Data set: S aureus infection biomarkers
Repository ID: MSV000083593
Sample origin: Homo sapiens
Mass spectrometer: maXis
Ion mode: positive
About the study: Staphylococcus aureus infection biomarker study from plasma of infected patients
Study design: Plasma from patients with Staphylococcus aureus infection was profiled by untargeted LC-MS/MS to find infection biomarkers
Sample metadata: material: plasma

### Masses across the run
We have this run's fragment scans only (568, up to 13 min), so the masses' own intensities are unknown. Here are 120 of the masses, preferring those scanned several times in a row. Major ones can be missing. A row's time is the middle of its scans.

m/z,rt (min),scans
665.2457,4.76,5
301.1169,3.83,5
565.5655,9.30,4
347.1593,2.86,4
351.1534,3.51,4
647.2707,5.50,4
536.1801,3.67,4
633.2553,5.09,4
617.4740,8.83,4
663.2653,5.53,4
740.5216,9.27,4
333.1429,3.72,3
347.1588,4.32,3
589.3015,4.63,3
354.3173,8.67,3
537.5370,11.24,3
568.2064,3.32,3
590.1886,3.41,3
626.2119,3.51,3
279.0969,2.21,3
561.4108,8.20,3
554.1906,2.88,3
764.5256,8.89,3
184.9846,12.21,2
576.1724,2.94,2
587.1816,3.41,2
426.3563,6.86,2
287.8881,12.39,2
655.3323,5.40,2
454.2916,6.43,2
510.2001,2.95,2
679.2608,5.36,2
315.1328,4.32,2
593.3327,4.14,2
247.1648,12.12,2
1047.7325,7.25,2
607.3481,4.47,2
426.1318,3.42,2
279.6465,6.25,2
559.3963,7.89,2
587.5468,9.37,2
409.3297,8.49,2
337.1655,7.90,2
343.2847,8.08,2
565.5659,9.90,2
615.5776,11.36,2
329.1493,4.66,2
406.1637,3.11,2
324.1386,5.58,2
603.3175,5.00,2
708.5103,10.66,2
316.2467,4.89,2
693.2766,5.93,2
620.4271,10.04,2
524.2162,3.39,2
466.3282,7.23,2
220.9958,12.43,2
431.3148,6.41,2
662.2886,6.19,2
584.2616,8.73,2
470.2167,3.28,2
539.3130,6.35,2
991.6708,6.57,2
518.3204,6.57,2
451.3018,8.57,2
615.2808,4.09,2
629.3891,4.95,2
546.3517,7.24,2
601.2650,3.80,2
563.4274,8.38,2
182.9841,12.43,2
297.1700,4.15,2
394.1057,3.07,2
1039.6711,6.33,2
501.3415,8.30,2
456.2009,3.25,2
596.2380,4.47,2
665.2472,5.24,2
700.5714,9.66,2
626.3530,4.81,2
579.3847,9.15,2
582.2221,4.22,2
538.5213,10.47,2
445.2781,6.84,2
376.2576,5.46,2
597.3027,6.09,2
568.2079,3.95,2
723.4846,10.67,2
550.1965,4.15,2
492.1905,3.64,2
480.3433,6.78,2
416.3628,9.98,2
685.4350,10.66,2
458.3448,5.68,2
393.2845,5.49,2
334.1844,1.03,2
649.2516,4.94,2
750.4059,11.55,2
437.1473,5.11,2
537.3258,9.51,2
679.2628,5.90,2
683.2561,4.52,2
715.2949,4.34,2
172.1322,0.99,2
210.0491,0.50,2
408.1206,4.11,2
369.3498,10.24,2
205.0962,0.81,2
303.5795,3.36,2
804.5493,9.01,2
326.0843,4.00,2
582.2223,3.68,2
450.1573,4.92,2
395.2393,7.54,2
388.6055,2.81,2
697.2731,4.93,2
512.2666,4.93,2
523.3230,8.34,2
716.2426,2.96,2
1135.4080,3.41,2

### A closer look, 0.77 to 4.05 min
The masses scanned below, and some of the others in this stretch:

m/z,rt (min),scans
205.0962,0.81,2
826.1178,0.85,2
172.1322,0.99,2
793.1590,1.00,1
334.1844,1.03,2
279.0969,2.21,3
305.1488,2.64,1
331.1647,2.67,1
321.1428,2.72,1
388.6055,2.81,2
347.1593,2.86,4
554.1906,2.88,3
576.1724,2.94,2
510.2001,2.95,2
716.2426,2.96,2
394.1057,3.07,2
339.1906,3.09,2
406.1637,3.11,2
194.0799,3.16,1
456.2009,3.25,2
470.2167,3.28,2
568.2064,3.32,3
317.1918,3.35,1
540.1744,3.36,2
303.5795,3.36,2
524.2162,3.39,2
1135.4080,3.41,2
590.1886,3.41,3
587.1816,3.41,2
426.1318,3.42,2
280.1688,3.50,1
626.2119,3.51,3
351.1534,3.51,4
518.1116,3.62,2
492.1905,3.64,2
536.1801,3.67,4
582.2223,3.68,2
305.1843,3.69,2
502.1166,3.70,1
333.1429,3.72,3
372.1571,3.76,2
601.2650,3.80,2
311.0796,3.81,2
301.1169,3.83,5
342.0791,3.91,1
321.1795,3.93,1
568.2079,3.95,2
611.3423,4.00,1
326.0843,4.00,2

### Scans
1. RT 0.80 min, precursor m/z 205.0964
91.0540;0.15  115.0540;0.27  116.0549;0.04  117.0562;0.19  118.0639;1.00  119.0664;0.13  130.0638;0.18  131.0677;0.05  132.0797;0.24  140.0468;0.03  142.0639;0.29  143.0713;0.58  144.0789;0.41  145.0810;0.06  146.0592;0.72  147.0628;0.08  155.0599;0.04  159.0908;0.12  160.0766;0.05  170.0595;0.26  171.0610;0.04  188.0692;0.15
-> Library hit: Tryptophan; C11H12N2O2; [M+H]+; [nH]1cc(CC(N)C(=O)O)c2ccccc12.
Annotated peaks:
- 188.0692: C11H10NO2+ (loss of NH3)
- 170.0595: C11H8NO+ (loss of H2O + NH3)
- 159.0908: C10H11N2+ tryptophan immonium
- 146.0592: C9H8NO+ (loss of C2H5NO)
- 144.0789: C10H10N+ (loss of CH3NO2)
- 143.0713: C10H9N+•
- 142.0639: C10H8N+ (loss of CH5NO2)
- 132.0797: C9H10N+ (*Cc1c[nH]c2ccccc12)
- 130.0638: C9H8N+ indolylmethyl (quinolinium)
- 118.0639: C8H8N+ (*c1c[nH]c2ccccc12)
- 117.0562: C8H7N+•
- 115.0540: C9H7+ (loss of C2H6N2O2)
- 91.0540: C7H7+

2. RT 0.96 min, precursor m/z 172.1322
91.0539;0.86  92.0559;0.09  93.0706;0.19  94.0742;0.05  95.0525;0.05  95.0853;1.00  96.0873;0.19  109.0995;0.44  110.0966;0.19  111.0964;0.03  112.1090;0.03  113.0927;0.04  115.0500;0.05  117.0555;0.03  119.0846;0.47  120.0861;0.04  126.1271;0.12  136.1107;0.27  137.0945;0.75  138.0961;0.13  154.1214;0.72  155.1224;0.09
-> [M+H]+ of gabapentin (C9H17NO2); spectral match. NCC1(CC(=O)O)CCCCC1.
Annotated peaks:
- 154.1214: C9H16NO+ (loss of H2O)
- 137.0945: C9H13O+ (loss of H2O + NH3)
- 136.1107: C9H14N+ (loss of 2 H2O)
- 126.1271: C8H16N+ (loss of CH2O2)
- 119.0846: C9H11+ (loss of 2 H2O + NH3)
- 110.0966: C7H12N+ (loss of C2H6O2)
- 109.0995: C8H13+ (loss of CH5NO2)
- 95.0853: C7H11+ (loss of C2H7NO2)
- 91.0539: C7H7+

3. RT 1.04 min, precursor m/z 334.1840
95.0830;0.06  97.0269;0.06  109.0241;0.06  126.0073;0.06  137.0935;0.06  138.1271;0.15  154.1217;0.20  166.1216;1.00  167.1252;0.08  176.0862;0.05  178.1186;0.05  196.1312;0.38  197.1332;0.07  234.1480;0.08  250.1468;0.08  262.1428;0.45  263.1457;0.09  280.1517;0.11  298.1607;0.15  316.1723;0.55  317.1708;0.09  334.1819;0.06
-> C15H28NO7+; most likely C15H27NO7 as [M+H]+. No structure assigned.
Annotated peaks:
- 334.1819: precursor
- 316.1723: C15H26NO6+ (loss of H2O)
- 298.1607: C15H24NO5+ (loss of 2 H2O)
- 280.1517: C15H22NO4+ (loss of 3 H2O)
- 262.1428: C15H20NO3+
- 234.1480: C14H20NO2+
- 196.1312: C11H18NO2+
- 166.1216: C10H16NO+
- 154.1217: C9H16NO+
- 138.1271: C9H16N+
- 97.0269: C5H5O2+

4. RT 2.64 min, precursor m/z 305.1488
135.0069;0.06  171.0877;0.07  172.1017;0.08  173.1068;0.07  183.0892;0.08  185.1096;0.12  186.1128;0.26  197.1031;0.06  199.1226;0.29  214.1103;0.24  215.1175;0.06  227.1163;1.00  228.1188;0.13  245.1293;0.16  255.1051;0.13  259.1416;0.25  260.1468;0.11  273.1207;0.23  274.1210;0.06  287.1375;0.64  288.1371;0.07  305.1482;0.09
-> Ion formula probably C16H21N2O4+.
Annotated peaks:
- 305.1482: precursor
- 287.1375: C16H19N2O3+ (loss of H2O)
- 273.1207: C15H17N2O3+ (loss of CH4O)
- 259.1416: C15H19N2O2+ (loss of CH2O2)
- 227.1163: C14H15N2O+ (loss of C2H6O3)
- 215.1175: C13H15N2O+ (loss of C3H6O3)
- 199.1226: C13H15N2+
- 186.1128: C12H14N2+•
- 183.0892: C12H11N2+
- 173.1068: C11H13N2+

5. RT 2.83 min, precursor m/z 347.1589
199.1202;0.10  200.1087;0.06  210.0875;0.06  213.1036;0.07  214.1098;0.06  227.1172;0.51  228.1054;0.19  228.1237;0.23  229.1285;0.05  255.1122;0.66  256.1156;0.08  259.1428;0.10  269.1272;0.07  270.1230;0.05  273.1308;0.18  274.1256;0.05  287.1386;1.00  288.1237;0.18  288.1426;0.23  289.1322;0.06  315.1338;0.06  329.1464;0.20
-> Ion formula C18H23N2O5+; adduct and structure open.
Annotated peaks:
- 329.1464: C18H21N2O4+ (loss of H2O)
- 315.1338: C17H19N2O4+ (loss of CH4O)
- 287.1386: C16H19N2O3+ (loss of C2H4O2)
- 269.1272: C16H17N2O2+ (loss of C2H6O3)
- 259.1428: C15H19N2O2+ (loss of C3H4O3)
- 255.1122: C15H15N2O2+ (loss of C3H8O3)
- 228.1237: C14H16N2O+•
- 227.1172: C14H15N2O+
- 199.1202: C13H15N2+

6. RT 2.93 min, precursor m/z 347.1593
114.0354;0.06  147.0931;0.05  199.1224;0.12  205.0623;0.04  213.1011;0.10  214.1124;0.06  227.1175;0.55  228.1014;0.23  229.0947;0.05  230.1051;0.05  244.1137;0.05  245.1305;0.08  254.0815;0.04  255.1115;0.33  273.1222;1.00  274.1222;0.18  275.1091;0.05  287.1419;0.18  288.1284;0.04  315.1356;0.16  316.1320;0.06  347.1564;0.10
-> C18H23N2O5+; most likely C18H22N2O5 as [M+H]+. No structure assigned.
Annotated peaks:
- 347.1564: precursor
- 273.1222: C15H17N2O3+ (loss of C3H6O2)
- 255.1115: C15H15N2O2+ (loss of C3H8O3)
- 229.0947: C13H13N2O2+
- 228.1014: C14H14NO2+
- 227.1175: C14H15N2O+
- 213.1011: C13H13N2O+
- 205.0623: C15H9O+
- 199.1224: C13H15N2+

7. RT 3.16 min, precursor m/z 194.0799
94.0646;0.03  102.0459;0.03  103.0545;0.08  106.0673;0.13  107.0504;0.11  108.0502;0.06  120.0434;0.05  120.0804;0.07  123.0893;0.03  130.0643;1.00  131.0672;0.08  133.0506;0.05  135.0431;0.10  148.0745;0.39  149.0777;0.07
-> C10H12NO3+; most likely C10H11NO3 as [M+H]+. No structure assigned.
Chance of each structure for C10H11NO3 [M+H]+:
- 4-(2-aminophenyl)-4-oxobutanoic acid, Nc1ccccc1C(=O)CCC(=O)O 46%
- none of these 54%
Annotated peaks:
- 148.0745: C9H10NO+ (loss of CH2O2)
- 135.0431: C8H7O2+ (loss of C2H5NO)
- 130.0643: C9H8N+ (loss of CH2O2 + H2O)
- 120.0804: C8H10N+ (loss of C2H2O3)
- 120.0434: C7H6NO+ (loss of C3H6O2)
- 103.0545: C8H7+ (loss of C2H5NO3)

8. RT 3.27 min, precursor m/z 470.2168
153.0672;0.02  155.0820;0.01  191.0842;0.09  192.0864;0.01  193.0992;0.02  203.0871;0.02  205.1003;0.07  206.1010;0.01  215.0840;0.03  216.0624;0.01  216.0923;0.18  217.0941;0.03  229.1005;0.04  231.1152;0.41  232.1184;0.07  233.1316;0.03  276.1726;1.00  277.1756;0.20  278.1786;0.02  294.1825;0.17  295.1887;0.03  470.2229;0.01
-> C26H32NO7+; most likely C26H31NO7 as [M+H]+. No structure assigned.
Chance of each structure for C26H31NO7 [M+H]+:
- CN(C)CCC=C1c2ccccc2CC(OC2OC(C(=O)O)C(O)C(O)C2O)c2ccccc21 (in silico) 18%
- C[N+](C)(CCC=C1c2ccccc2CC(O)c2ccccc21)C1OC(C(=O)[O-])C(O)C(O)C1O 9%
- none of these 73%
Annotated peaks:
- 294.1825: C20H24NO+
- 276.1726: C20H22N+
- 231.1152: C18H15+
- 216.0923: C17H12+•
- 205.1003: C16H13+
- 191.0842: C15H11+

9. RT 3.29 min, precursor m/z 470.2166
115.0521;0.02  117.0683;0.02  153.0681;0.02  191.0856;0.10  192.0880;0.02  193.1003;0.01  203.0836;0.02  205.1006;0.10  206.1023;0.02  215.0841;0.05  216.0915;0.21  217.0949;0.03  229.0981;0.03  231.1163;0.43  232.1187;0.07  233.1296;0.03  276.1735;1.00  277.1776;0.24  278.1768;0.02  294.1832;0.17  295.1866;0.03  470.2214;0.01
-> C26H32NO7+; most likely C26H31NO7 as [M+H]+. No structure assigned.
Chance of each structure for C26H31NO7 [M+H]+:
- CN(C)CCC=C1c2ccccc2CC(OC2OC(C(=O)O)C(O)C(O)C2O)c2ccccc21 (in silico) 18%
- C[N+](C)(CCC=C1c2ccccc2CC(O)c2ccccc21)C1OC(C(=O)[O-])C(O)C(O)C1O 9%
- none of these 73%
Annotated peaks:
- 294.1832: C20H24NO+
- 276.1735: C20H22N+
- 231.1163: C18H15+
- 216.0915: C17H12+•
- 215.0841: C17H11+
- 205.1006: C16H13+

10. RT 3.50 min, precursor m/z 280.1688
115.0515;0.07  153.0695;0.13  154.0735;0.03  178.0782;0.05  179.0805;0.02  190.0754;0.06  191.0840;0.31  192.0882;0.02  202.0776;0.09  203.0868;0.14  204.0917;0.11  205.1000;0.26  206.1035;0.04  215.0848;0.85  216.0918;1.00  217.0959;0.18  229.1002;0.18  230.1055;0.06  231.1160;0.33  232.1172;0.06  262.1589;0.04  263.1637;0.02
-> Ion formula C19H22NO+; adduct and structure open.
Annotated peaks:
- 262.1589: C19H20N+ (loss of H2O)
- 231.1160: C18H15+
- 216.0918: C17H12+•
- 205.1000: C16H13+ (loss of C3H9NO)
- 204.0917: C16H12+•
- 191.0840: C15H11+ (loss of C4H11NO)
- 153.0695: C12H9+

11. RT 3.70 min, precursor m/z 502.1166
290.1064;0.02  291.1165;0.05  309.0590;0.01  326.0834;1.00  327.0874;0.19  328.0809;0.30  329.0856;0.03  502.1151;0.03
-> Tentatively Cc1n2c(c[n+]1C1OC(C(=O)[O-])C(O)C(O)C1O)CN=C(c1ccccc1F)c1cc(Cl)ccc1-2 (C24H21ClFN3O6, [M+H]+).
Chance of each structure for C24H21ClFN3O6 [M+H]+:
- Cc1n2c(c[n+]1C1OC(C(=O)[O-])C(O)C(O)C1O)CN=C(c1ccccc1F)c1cc(Cl)ccc1-2 68%
- none of these 32%
Annotated peaks:
- 502.1151: precursor
- 326.0834: C18H14ClFN3+

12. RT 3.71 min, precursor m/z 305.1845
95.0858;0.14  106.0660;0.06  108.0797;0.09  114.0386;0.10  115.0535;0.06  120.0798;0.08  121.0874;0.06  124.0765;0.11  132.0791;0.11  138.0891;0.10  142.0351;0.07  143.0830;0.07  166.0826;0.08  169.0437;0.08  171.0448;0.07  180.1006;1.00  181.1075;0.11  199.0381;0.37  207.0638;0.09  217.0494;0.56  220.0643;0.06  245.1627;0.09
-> Fragments with one fitting formula: 120.0798 C8H10N+, 115.0535 C9H7+, 108.0797 C7H10N+, 95.0858 C7H11+. Formula: undetermined. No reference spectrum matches.

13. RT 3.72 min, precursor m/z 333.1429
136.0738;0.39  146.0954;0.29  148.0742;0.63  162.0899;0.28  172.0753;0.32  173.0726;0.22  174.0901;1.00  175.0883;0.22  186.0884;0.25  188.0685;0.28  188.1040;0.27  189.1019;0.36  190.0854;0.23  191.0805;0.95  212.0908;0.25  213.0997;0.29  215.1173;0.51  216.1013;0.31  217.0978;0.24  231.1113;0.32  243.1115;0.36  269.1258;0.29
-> Ion formula probably C17H21N2O5+.
Annotated peaks:
- 269.1258: C16H17N2O2+ (loss of CH2O2 + H2O)
- 243.1115: C14H15N2O2+ (loss of C3H6O3)
- 231.1113: C13H15N2O2+
- 216.1013: C13H14NO2+
- 215.1173: C13H15N2O+
- 213.0997: C13H13N2O+
- 212.0908: C10H14NO4+
- 191.0805: C10H11N2O2+
- 190.0854: C11H12NO2+
- 189.1019: C11H13N2O+
- 188.0685: C11H10NO2+
- 174.0901: C11H12NO+
- 172.0753: C11H10NO+
- 162.0899: C10H12NO+
- 148.0742: C9H10NO+
- 146.0954: C10H12N+
- 136.0738: C8H10NO+

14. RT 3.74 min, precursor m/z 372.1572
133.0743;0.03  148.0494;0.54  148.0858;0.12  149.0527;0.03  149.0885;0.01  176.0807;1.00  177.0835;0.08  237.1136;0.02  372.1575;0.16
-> C19H22ClN5O, seen as [M+H]+. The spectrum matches Trazodone, O=c1n(CCCN2CCN(c3cccc(Cl)c3)CC2)nc2ccccn12 (MSI level 2).
Annotated peaks:
- 372.1575: precursor
- 237.1136: C13H18ClN2+ (*CCCN1CCN(c2cccc(Cl)c2)CC1)
- 176.0807: C9H10N3O+ (*CCCn1nc2ccccn2c1=O)
- 148.0858: C8H10N3+
- 148.0494: C7H6N3O+ (*Cn1nc2ccccn2c1=O)
- 133.0743: C8H9N2+

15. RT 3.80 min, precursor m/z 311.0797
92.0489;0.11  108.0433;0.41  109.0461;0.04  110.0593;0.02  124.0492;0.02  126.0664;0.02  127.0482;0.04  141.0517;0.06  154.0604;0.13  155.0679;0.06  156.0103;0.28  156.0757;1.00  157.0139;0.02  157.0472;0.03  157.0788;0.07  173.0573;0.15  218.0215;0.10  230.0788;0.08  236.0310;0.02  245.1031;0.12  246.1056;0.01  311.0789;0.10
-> Ion formula C12H15N4O4S+; adduct and structure open.
Annotated peaks:
- 311.0789: precursor
- 245.1031: C12H13N4O2+ (loss of H2O2S)
- 218.0215: C6H8N3O4S+ (loss of C6H7N)
- 156.0757: C6H10N3O2+
- 156.0103: C6H6NO2S+
- 154.0604: C6H8N3O2+
- 108.0433: C6H6NO+
- 92.0489: C6H6N+

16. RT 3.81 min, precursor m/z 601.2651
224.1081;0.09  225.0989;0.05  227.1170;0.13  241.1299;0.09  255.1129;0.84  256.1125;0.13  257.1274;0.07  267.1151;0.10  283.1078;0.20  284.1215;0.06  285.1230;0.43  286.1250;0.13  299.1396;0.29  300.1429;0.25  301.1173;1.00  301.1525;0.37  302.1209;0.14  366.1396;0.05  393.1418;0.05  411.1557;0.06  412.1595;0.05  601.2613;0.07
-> C33H37N4O7+; most likely C33H36N4O7 as [M+H]+. No structure assigned.
Annotated peaks:
- 601.2613: precursor
- 411.1557: C27H23O4+
- 393.1418: C22H21N2O5+
- 301.1525: C17H21N2O3+
- 301.1173: C16H17N2O4+
- 300.1429: C14H22NO6+
- 285.1230: C16H17N2O3+
- 284.1215: C12H18N3O5+
- 257.1274: C15H17N2O2+
- 256.1125: C7H18N3O7+
- 227.1170: C14H15N2O+

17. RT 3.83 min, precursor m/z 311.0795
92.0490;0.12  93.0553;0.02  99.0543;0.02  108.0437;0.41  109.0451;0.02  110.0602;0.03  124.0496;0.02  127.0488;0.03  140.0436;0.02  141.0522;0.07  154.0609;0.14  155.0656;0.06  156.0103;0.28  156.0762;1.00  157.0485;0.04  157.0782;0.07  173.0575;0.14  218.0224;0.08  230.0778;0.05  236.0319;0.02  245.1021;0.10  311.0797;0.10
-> Ion formula C12H15N4O4S+; adduct and structure open.
Annotated peaks:
- 311.0797: precursor
- 245.1021: C12H13N4O2+ (loss of H2O2S)
- 218.0224: C6H8N3O4S+ (loss of C6H7N)
- 156.0762: C6H10N3O2+
- 156.0103: C6H6NO2S+
- 154.0609: C6H8N3O2+
- 108.0437: C6H6NO+
- 92.0490: C6H6N+

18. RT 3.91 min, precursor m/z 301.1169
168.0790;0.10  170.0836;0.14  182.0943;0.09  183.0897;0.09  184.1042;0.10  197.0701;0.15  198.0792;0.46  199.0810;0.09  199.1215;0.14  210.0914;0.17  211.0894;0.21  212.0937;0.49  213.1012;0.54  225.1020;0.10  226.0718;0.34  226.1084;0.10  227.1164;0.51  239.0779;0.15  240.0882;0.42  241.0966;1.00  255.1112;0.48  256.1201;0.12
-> C16H17N2O4+; most likely C16H16N2O4 as [M+H]+. No structure assigned.
Annotated peaks:
- 256.1201: C15H16N2O2+•
- 255.1112: C15H15N2O2+ (loss of CH2O2)
- 241.0966: C14H13N2O2+ (loss of C2H4O2)
- 240.0882: C14H12N2O2+•
- 227.1164: C14H15N2O+ (loss of C2H2O3)
- 226.0718: C13H10N2O2+•
- 225.1020: C14H13N2O+ (loss of C2H4O3)
- 213.1012: C13H13N2O+ (loss of C3H4O3)
- 212.0937: C13H12N2O+•
- 210.0914: C14H12NO+ (loss of C2H5NO3)
- 199.1215: C13H15N2+
- 197.0701: C12H9N2O+
- 183.0897: C12H11N2+
- 182.0943: C13H12N+
- 170.0836: C11H10N2+•
- 168.0790: C12H10N+

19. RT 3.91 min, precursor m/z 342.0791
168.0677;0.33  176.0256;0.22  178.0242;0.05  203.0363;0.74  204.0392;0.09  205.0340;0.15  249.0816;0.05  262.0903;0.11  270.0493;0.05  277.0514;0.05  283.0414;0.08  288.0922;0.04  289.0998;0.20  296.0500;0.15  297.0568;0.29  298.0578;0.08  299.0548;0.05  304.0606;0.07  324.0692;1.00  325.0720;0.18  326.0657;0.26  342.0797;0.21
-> Putatively alpha-Hydroxymidazolam (C18H13ClFN3O, [M+H]+): c1cc(Cl)cc2c1-n1c(cnc1CO)CN=C2c1ccccc1F.
Annotated peaks:
- 342.0797: precursor
- 324.0692: C18H12ClFN3+ (loss of H2O)
- 297.0568: C17H11ClFN2+ (loss of CH3NO)
- 296.0500: C17H10ClFN2+•
- 289.0998: C18H12FN3+•
- 288.0922: C18H11FN3+
- 283.0414: C16H9ClFN2+ (loss of C2H5NO)
- 249.0816: C16H10FN2+ (loss of C2H4ClNO)

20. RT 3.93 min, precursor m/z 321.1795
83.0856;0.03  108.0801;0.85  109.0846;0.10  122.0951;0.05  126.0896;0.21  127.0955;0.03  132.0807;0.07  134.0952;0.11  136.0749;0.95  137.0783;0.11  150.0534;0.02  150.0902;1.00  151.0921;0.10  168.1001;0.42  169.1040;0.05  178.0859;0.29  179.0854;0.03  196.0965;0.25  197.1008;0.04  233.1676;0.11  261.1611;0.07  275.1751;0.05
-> C17H25N2O4+; most likely C17H24N2O4 as [M+H]+. No structure assigned.
Annotated peaks:
- 275.1751: C16H23N2O2+ (loss of CH2O2)
- 196.0965: C10H14NO3+
- 178.0859: C10H12NO2+
- 168.1001: C9H14NO2+
- 150.0902: C9H12NO+
- 136.0749: C8H10NO+
- 134.0952: C9H12N+
- 132.0807: C9H10N+
- 126.0896: C7H12NO+
- 122.0951: C8H12N+
- 108.0801: C7H10N+

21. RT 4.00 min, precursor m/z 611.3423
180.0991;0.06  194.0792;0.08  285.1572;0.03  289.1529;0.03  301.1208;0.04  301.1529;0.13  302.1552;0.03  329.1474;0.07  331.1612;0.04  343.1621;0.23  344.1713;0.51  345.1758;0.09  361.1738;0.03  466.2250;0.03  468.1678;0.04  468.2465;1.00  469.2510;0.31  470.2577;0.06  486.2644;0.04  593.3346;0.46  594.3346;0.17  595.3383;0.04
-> C33H47N4O7+; most likely C33H46N4O7 as [M+H]+. No structure assigned.
Chance of each structure for C33H46N4O7 [M+H]+:
- CCC1C(C=C2NC(Cc3[nH]c(CC4NC(=O)C(C(C)O)=C4C)c(C)c3CCC(=O)O)=C(CCC(=O)O)C2C)NC(=O)C1C 6%
- CC=C1C(O)NC(Cc2[nH]c(C=c3[nH]c(=C(O)C4NC(=O)C(C)C4CC)c(C)c3CCC(=O)O)c(CCC(=O)O)c2C)C1C 6%
- none of these 88%
Annotated peaks:
- 594.3346: C33H46N4O6+•
- 468.2465: C26H34N3O5+
- 343.1621: C19H23N2O4+
- 329.1474: C18H21N2O4+
- 301.1529: C17H21N2O3+
- 301.1208: C21H17O2+
- 194.0792: C10H12NO3+

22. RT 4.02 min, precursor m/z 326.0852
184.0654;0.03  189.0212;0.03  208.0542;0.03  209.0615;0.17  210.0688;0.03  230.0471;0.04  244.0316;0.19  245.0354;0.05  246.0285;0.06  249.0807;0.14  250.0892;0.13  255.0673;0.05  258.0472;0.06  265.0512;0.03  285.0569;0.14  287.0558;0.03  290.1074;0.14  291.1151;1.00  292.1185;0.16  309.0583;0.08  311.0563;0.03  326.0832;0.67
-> Neutral formula C18H13ClFN3 ([M+H]+); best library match Midazolam, SMILES Cc1ncc2n1-c1ccc(Cl)cc1C(c1ccccc1F)=NC2.
Annotated peaks:
- 326.0832: precursor
- 309.0583: C18H11ClFN2+ (loss of NH3)
- 291.1151: C18H14FN3+•
- 290.1074: C18H13FN3+ (loss of HCl)
- 285.0569: C16H11ClFN2+ (loss of C2H3N)
- 265.0512: C16H10ClN2+ (loss of C2H4FN)
- 258.0472: C15H10ClFN+ (loss of C3H4N2)
- 255.0673: C15H12ClN2+ (loss of C3H2FN)
- 250.0892: C16H11FN2+•
- 249.0807: C16H10FN2+ (loss of C2H4ClN)
- 244.0316: C14H8ClFN+ (loss of C4H6N2)
- 230.0471: C12H9ClN3+ (*C1=NCc2cnc(C)n2-c2ccc(Cl)cc21)
- 210.0688: C14H9FN+
- 209.0615: C14H8FN+•
- 208.0542: C14H7FN+
- 189.0212: C10H6ClN2+

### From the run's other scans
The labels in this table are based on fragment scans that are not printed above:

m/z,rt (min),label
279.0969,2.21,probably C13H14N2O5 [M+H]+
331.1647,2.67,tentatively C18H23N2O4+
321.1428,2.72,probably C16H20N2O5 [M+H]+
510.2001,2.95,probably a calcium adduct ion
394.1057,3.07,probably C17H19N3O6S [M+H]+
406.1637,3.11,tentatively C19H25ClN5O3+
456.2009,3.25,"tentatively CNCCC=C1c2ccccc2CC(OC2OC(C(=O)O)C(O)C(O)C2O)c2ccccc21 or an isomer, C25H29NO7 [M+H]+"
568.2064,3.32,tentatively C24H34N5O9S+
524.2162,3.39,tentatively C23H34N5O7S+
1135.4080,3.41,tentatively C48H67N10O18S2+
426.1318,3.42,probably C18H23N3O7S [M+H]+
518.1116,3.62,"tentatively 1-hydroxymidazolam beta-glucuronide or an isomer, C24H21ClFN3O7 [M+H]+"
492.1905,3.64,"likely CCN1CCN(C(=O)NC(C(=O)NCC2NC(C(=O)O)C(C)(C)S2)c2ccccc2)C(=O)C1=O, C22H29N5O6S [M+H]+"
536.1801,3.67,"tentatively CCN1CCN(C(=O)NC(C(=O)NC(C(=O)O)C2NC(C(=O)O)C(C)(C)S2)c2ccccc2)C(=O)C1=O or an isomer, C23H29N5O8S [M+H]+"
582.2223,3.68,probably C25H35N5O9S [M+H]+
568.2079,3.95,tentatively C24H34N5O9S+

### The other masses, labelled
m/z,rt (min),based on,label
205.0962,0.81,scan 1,"putatively Tryptophan, C11H12N2O2 [M+H]+"
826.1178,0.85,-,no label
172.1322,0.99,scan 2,"putatively gabapentin, C9H17NO2 [M+H]+"
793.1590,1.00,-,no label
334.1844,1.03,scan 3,probably C15H27NO7 [M+H]+
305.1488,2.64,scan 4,tentatively C16H21N2O4+
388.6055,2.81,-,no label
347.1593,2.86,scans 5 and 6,probably C18H22N2O5 [M+H]+
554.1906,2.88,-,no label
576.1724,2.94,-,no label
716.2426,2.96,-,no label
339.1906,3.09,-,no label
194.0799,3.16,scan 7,probably C10H11NO3 [M+H]+
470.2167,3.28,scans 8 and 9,probably C26H31NO7 [M+H]+
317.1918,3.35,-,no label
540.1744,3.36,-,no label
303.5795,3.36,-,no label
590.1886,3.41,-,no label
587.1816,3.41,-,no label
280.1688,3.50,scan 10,C19H22NO+
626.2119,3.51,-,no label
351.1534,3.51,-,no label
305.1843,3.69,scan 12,no label
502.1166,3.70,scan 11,"tentatively Cc1n2c(c[n+]1C1OC(C(=O)[O-])C(O)C(O)C1O)CN=C(c1ccccc1F)c1cc(Cl)ccc1-2, C24H21ClFN3O6 [M+H]+"
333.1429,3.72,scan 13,tentatively C17H21N2O5+
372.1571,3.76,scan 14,"putatively Trazodone, C19H22ClN5O [M+H]+"
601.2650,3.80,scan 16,probably C33H36N4O7 [M+H]+
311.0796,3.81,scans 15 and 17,C12H15N4O4S+
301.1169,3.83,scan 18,probably C16H16N2O4 [M+H]+
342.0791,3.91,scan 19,"putatively alpha-Hydroxymidazolam, C18H13ClFN3O [M+H]+"
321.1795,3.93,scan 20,probably C17H24N2O4 [M+H]+
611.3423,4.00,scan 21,probably C33H46N4O7 [M+H]+
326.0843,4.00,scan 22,"putatively Midazolam, C18H13ClFN3 [M+H]+"